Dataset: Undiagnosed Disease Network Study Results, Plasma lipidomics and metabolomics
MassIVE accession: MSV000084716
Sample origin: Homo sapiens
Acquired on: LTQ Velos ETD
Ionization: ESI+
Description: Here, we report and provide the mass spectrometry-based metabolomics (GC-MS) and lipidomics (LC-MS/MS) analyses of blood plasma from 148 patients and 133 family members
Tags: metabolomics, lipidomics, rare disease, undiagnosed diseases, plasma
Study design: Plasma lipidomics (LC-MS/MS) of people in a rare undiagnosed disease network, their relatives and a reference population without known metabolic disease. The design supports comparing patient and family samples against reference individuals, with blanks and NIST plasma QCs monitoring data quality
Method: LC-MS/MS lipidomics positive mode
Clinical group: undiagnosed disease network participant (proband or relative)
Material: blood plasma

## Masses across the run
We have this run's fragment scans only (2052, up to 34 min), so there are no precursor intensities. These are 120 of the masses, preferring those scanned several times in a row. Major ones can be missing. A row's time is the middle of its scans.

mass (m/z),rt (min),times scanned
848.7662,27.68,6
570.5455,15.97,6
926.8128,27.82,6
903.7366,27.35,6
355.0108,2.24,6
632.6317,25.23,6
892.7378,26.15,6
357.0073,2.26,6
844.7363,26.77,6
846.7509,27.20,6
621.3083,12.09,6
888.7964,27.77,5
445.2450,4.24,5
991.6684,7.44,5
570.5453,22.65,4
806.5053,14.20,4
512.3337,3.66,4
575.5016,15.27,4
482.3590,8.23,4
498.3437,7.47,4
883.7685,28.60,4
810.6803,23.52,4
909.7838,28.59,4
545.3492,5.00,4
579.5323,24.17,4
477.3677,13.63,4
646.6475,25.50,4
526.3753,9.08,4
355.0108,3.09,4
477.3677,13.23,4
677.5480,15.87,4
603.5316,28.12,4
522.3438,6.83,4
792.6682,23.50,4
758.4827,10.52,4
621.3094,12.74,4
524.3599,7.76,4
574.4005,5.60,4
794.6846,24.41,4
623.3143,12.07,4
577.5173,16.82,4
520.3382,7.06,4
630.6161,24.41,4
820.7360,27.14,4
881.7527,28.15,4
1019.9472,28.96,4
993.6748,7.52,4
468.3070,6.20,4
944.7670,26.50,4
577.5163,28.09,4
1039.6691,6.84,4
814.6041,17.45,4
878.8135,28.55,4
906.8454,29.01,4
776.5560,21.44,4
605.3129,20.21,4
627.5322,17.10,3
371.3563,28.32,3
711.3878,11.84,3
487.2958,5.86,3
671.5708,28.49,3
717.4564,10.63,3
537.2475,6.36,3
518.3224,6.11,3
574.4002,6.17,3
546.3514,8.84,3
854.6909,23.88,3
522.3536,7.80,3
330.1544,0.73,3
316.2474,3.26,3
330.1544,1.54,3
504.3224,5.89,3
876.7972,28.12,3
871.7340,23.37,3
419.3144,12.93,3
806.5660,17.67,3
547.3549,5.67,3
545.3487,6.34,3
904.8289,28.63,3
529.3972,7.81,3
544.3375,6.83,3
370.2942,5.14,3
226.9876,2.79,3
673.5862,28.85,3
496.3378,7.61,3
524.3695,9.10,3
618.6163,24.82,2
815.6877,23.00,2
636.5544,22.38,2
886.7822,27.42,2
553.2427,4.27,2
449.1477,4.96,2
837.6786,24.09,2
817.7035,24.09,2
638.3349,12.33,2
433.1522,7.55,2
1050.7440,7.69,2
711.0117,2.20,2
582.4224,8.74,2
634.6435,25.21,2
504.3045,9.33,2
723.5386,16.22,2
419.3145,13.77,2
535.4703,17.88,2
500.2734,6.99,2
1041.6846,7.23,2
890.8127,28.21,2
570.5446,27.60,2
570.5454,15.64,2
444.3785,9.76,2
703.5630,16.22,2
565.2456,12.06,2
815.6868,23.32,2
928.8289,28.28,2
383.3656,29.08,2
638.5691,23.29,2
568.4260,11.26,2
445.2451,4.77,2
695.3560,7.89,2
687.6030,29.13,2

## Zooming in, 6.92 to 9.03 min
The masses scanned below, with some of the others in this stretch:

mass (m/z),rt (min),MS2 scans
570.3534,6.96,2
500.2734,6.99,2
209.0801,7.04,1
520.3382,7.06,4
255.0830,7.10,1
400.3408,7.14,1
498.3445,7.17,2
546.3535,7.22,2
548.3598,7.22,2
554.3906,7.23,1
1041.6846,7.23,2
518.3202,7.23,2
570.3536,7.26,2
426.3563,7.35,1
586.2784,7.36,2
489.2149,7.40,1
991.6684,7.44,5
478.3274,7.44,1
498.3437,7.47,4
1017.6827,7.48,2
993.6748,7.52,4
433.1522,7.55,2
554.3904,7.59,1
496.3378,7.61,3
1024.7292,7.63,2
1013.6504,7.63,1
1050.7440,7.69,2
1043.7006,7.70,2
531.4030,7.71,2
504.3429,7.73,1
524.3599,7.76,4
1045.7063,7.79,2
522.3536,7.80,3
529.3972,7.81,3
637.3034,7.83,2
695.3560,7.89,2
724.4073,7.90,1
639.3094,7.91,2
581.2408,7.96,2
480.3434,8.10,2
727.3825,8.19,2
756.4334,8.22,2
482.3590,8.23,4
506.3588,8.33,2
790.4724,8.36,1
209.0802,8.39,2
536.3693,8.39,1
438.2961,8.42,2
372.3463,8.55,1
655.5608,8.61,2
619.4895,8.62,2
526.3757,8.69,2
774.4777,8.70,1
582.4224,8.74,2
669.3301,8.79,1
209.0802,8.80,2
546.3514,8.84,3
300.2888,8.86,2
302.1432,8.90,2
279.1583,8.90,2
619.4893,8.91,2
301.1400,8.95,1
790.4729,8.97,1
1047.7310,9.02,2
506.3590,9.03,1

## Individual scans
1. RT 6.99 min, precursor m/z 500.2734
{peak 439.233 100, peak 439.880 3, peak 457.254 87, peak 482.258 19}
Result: The ion is C23H44NNaO7P+. This scan alone may not settle the call.

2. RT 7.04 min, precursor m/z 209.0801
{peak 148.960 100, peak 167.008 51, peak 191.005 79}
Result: Tentative composition C11H13O4+. Much of the strong signal is not assigned to this ion.

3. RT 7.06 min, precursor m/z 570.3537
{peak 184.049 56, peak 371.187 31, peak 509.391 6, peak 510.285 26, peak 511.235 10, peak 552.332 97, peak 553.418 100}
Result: Tentative composition C30H53NO7P+. This scan alone may not settle the call. Much of the strong signal is not assigned to this ion.

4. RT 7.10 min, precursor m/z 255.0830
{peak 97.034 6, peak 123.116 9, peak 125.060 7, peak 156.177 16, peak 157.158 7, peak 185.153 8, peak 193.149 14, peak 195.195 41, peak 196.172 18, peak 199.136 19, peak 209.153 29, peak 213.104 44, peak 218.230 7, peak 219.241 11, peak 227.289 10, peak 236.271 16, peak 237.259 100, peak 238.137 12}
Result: Fragments with one fitting formula: 125.060 C7H9O2+. No formula scored well. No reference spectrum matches.

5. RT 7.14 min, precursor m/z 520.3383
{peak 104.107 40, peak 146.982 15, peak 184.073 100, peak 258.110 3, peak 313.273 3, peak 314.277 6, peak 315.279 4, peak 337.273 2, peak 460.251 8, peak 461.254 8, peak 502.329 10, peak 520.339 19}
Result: Tentatively the lipid LPC 18:2 (C26H50NO7P, [M+H]+). Estimated probability 0.53.
Fragment ions: m/z 104.107 C5H14NO+; m/z 184.073 C5H15NO4P+; m/z 502.329 C26H49NO6P+ loss of H2O; m/z 520.339 C26H51NO7P+ precursor

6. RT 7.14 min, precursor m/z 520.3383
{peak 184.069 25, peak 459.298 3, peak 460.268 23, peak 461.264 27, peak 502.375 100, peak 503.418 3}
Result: Tentative composition C26H51NO7P+. This scan alone may not settle the call. Much of the strong signal is not assigned to this ion.

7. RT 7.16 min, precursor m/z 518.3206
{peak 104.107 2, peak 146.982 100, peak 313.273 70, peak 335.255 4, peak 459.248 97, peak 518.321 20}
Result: Tentatively the lipid LPC 16:0 (C24H50NO7P, [M+Na]+). Estimated probability 0.64.
Fragment ions: m/z 146.982 C2H5NaO4P+; m/z 313.273 C19H37O3+; m/z 459.248 C21H41NaO7P+ loss of C3H9N; m/z 518.321 C24H50NNaO7P+ precursor

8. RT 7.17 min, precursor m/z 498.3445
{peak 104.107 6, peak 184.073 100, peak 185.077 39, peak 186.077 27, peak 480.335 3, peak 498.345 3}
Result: Tentative composition C24H51NO7P+. The selected precursor is its M+2 isotope peak. Estimated probability 0.79.

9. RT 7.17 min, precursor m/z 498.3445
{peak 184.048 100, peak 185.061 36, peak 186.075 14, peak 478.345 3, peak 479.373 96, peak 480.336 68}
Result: Tentative composition C24H51NO7P+. The selected precursor is its M+2 isotope peak.

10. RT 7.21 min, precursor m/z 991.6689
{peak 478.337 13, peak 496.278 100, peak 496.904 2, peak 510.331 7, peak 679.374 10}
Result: Tentative composition C48H101N2O14P2+. This scan alone may not settle the call. Estimated probability 0.70.
Fragment ions: m/z 478.337 C24H48NO8+; m/z 496.278 C19H48NO9P2+

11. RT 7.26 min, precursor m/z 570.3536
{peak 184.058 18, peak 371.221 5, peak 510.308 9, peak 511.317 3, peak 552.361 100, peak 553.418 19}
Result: The ion is C30H53NO7P+. This scan alone may not settle the call. Much of the strong signal is not assigned to this ion.

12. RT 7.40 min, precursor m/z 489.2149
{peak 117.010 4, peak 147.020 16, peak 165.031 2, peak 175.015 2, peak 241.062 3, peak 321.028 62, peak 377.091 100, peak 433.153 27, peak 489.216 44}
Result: Neutral losses: C4H8 to 433.153. Formula candidates: C23H39O7P2+ 0.40; C28H35NaO4P+ 0.11. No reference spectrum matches.

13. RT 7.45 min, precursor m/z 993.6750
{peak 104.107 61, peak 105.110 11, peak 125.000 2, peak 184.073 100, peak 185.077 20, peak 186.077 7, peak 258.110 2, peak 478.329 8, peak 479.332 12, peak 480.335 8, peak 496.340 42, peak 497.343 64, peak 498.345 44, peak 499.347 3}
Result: Tentative composition C48H101N2O14P2+. The selected precursor is its M+2 isotope peak. Estimated probability 0.83.

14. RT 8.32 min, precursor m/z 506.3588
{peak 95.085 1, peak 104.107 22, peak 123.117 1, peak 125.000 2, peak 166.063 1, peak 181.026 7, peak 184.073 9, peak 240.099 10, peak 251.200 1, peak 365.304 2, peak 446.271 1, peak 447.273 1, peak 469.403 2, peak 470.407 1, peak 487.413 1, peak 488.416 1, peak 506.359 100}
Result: Likely formula C26H52NO6P ([M+H]+, ion C26H53NO6P+). Estimated probability 0.98. Likely class: Glycerophospholipids.
Fragment ions: m/z 104.107 C5H14NO+; m/z 125.000 C2H6O4P+; m/z 166.063 C5H13NO3P+; m/z 181.026 C5H10O5P+; m/z 184.073 C5H15NO4P+; m/z 240.099 C8H19NO5P+; m/z 365.304 C23H41O3+; m/z 506.359 C26H53NO6P+ precursor

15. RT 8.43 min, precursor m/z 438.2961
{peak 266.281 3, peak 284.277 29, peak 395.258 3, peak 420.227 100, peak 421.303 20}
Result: The ion is C21H45NO6P+. This scan alone may not settle the call. Much of the strong signal is not assigned to this ion.

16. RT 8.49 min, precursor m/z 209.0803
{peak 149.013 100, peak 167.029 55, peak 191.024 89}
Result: Tentative composition C11H13O4+. This scan alone may not settle the call. Much of the strong signal is not assigned to this ion.

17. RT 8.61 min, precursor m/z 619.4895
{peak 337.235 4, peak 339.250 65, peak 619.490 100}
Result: Tentative composition C36H68NaO6+. This scan alone may not settle the call. Estimated probability 0.77.
Fragment ions: m/z 339.250 C18H36NaO4+; m/z 619.490 C36H68NaO6+ precursor

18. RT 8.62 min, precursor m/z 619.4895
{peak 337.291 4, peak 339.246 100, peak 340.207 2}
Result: Tentative composition C36H68NaO6+. This scan alone may not settle the call. Much of the strong signal is not assigned to this ion.

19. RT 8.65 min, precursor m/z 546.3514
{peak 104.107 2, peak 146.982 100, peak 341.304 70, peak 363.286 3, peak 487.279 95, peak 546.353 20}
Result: Likely the lipid LPC 18:0 (C26H54NO7P, [M+Na]+). Estimated probability 0.74.
Fragment ions: m/z 146.982 C2H5NaO4P+; m/z 341.304 C21H41O3+; m/z 487.279 C23H45NaO7P+ loss of C3H9N; m/z 546.353 C26H54NNaO7P+ precursor

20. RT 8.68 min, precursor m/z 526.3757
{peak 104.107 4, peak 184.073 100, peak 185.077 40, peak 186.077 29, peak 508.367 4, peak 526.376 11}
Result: The ion is C26H55NO7P+. Estimated probability 0.94. Likely class: Glycerophospholipids. The selected precursor is its M+2 isotope peak.

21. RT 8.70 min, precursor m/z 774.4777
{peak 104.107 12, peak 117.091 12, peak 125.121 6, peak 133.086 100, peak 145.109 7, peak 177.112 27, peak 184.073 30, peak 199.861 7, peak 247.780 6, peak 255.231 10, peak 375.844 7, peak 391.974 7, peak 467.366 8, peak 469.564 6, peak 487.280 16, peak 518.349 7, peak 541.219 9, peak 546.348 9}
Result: Fragments with one fitting formula: 133.086 C6H13O3+, 117.091 C6H13O2+, 104.107 C5H14NO+. No formula scored well. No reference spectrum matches.

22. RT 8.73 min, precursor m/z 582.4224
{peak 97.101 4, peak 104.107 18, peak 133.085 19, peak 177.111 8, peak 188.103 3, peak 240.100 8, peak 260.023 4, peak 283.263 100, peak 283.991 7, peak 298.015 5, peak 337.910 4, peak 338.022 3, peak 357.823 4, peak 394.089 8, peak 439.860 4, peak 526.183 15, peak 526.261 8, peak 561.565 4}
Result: Fragments with one fitting formula: 133.085 C6H13O3+, 104.107 C5H14NO+. No formula scored well. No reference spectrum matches.

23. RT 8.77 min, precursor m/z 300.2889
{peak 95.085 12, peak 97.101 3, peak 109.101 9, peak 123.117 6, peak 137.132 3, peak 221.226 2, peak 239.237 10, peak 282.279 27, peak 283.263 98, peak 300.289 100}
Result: Likely Palmitoylethanolamide, CCCCCCCCCCCCCCCC(=O)NCCO or a close isomer (C18H37NO2, [M+H]+). Estimated probability 0.74. Likely class: Organonitrogen compounds.
Fragment ions: m/z 95.085 C7H11+; m/z 109.101 C8H13+; m/z 123.117 C9H15+; m/z 239.237 C16H31O+ loss of C2H7NO; m/z 282.279 C18H36NO+ loss of H2O; m/z 283.263 C18H35O2+ loss of NH3; m/z 300.289 C18H38NO2+ precursor

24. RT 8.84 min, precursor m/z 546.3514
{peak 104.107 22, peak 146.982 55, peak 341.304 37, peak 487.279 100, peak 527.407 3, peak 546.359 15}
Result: Tentatively the lipid LPC 18:0 (C26H54NO7P, [M+Na]+). Estimated probability 0.52.
Fragment ions: m/z 104.107 C5H14NO+; m/z 146.982 C2H5NaO4P+; m/z 341.304 C21H41O3+; m/z 487.279 C23H45NaO7P+ loss of C3H9N

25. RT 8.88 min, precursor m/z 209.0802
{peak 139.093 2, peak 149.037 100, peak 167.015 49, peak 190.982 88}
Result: Tentative composition C11H13O4+. This scan alone may not settle the call. Much of the strong signal is not assigned to this ion.

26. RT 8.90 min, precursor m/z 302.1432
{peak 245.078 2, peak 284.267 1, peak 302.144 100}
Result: Tentative composition C16H22NaO4+. The selected precursor is its M+1 isotope peak. Estimated probability 0.63.

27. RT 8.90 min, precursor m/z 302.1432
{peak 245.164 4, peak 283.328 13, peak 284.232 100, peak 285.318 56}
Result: Tentative composition C16H22NaO4+. The selected precursor is its M+1 isotope peak.

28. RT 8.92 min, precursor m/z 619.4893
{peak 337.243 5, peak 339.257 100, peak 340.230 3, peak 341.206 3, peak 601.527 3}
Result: Tentative composition C36H68NaO6+. This scan alone may not settle the call. Much of the strong signal is not assigned to this ion.

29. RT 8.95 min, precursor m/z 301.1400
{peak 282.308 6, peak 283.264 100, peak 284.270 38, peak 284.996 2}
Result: The ion is C16H22NaO4+. This scan alone may not settle the call. Much of the strong signal is not assigned to this ion.

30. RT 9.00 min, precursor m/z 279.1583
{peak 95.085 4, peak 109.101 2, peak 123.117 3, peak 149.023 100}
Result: Tentatively Dibutyl phthalate, CCCCOC(=O)c1ccccc1C(=O)OCCCC or a related isomer (C16H22O4, [M+H]+). Estimated probability 0.52. Likely class: Benzene and substituted derivatives.
Fragment ions: m/z 149.023 C8H5O3+ loss of C8H18O

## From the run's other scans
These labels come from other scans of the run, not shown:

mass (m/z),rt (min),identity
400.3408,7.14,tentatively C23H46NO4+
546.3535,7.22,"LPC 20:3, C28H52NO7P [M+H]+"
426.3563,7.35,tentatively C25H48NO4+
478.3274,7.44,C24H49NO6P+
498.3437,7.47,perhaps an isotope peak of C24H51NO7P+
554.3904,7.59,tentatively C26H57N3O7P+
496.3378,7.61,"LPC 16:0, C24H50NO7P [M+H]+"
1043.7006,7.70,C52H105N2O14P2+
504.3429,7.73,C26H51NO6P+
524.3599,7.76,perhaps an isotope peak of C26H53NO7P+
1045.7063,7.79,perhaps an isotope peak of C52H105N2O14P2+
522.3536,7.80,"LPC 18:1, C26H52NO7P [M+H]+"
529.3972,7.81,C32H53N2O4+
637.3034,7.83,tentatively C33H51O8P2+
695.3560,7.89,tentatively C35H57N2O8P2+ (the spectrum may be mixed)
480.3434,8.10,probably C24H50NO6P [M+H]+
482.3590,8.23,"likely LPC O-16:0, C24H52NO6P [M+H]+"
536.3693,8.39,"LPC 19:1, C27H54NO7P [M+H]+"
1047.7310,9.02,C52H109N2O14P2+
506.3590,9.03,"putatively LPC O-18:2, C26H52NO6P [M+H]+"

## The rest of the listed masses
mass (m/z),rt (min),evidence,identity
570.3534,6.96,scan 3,tentatively C30H53NO7P+ (the spectrum may be mixed)
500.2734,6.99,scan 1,probably C23H44NNaO7P+
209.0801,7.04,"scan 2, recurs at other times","tentatively C11H13O4+ (the spectrum may be mixed) (perhaps background, or a peak's tail)"
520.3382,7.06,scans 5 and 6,"tentatively LPC 18:2, C26H50NO7P [M+H]+"
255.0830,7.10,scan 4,unknown
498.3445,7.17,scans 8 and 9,perhaps an isotope peak of C24H51NO7P+
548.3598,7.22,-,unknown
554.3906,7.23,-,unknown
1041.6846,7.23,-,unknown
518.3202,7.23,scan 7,"tentatively LPC 16:0, C24H50NO7P [M+Na]+"
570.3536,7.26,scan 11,probably C30H53NO7P+ (the spectrum may be mixed)
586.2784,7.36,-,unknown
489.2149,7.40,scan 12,unknown
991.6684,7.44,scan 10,tentatively C48H101N2O14P2+
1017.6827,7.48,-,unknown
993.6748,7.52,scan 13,perhaps an isotope peak of C48H101N2O14P2+
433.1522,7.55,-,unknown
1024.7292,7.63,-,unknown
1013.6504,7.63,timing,probably [2M+Na]+ of the molecule that gives 496.3378 (LPC 16:0)
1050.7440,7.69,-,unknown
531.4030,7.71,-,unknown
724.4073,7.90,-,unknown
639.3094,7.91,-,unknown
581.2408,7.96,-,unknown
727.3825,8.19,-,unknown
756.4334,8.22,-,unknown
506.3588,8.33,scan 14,probably C26H52NO6P [M+H]+
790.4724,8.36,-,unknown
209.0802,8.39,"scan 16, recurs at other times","tentatively C11H13O4+ (the spectrum may be mixed) (perhaps background, or a peak's tail)"
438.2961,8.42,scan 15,probably C21H45NO6P+ (the spectrum may be mixed)
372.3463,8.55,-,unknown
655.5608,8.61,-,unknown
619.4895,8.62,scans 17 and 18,tentatively C36H68NaO6+
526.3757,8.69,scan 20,perhaps an isotope peak of C26H55NO7P+
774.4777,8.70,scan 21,unknown
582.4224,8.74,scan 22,unknown
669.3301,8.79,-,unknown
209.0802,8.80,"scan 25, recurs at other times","tentatively C11H13O4+ (the spectrum may be mixed) (perhaps background, or a peak's tail)"
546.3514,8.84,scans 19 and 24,"likely LPC 18:0, C26H54NO7P [M+Na]+"
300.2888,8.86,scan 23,"likely Palmitoylethanolamide or an isomer, C18H37NO2 [M+H]+"
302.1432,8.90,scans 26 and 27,perhaps an isotope peak of C16H22NaO4+
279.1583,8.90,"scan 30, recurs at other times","tentatively Dibutyl phthalate or an isomer, C16H22O4 [M+H]+, usually a lab contaminant (perhaps background, or a peak's tail)"
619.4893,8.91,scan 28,tentatively C36H68NaO6+ (the spectrum may be mixed)
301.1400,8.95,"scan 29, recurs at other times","probably C16H22NaO4+ (the spectrum may be mixed) (perhaps background, or a peak's tail)"
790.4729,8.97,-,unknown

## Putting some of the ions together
- At 7.61 min, 2 masses probably come from one molecule, LPC 16:0 (C24H50NO7P): 496.3378 [M+H]+ and 1013.6504 [2M+Na]+.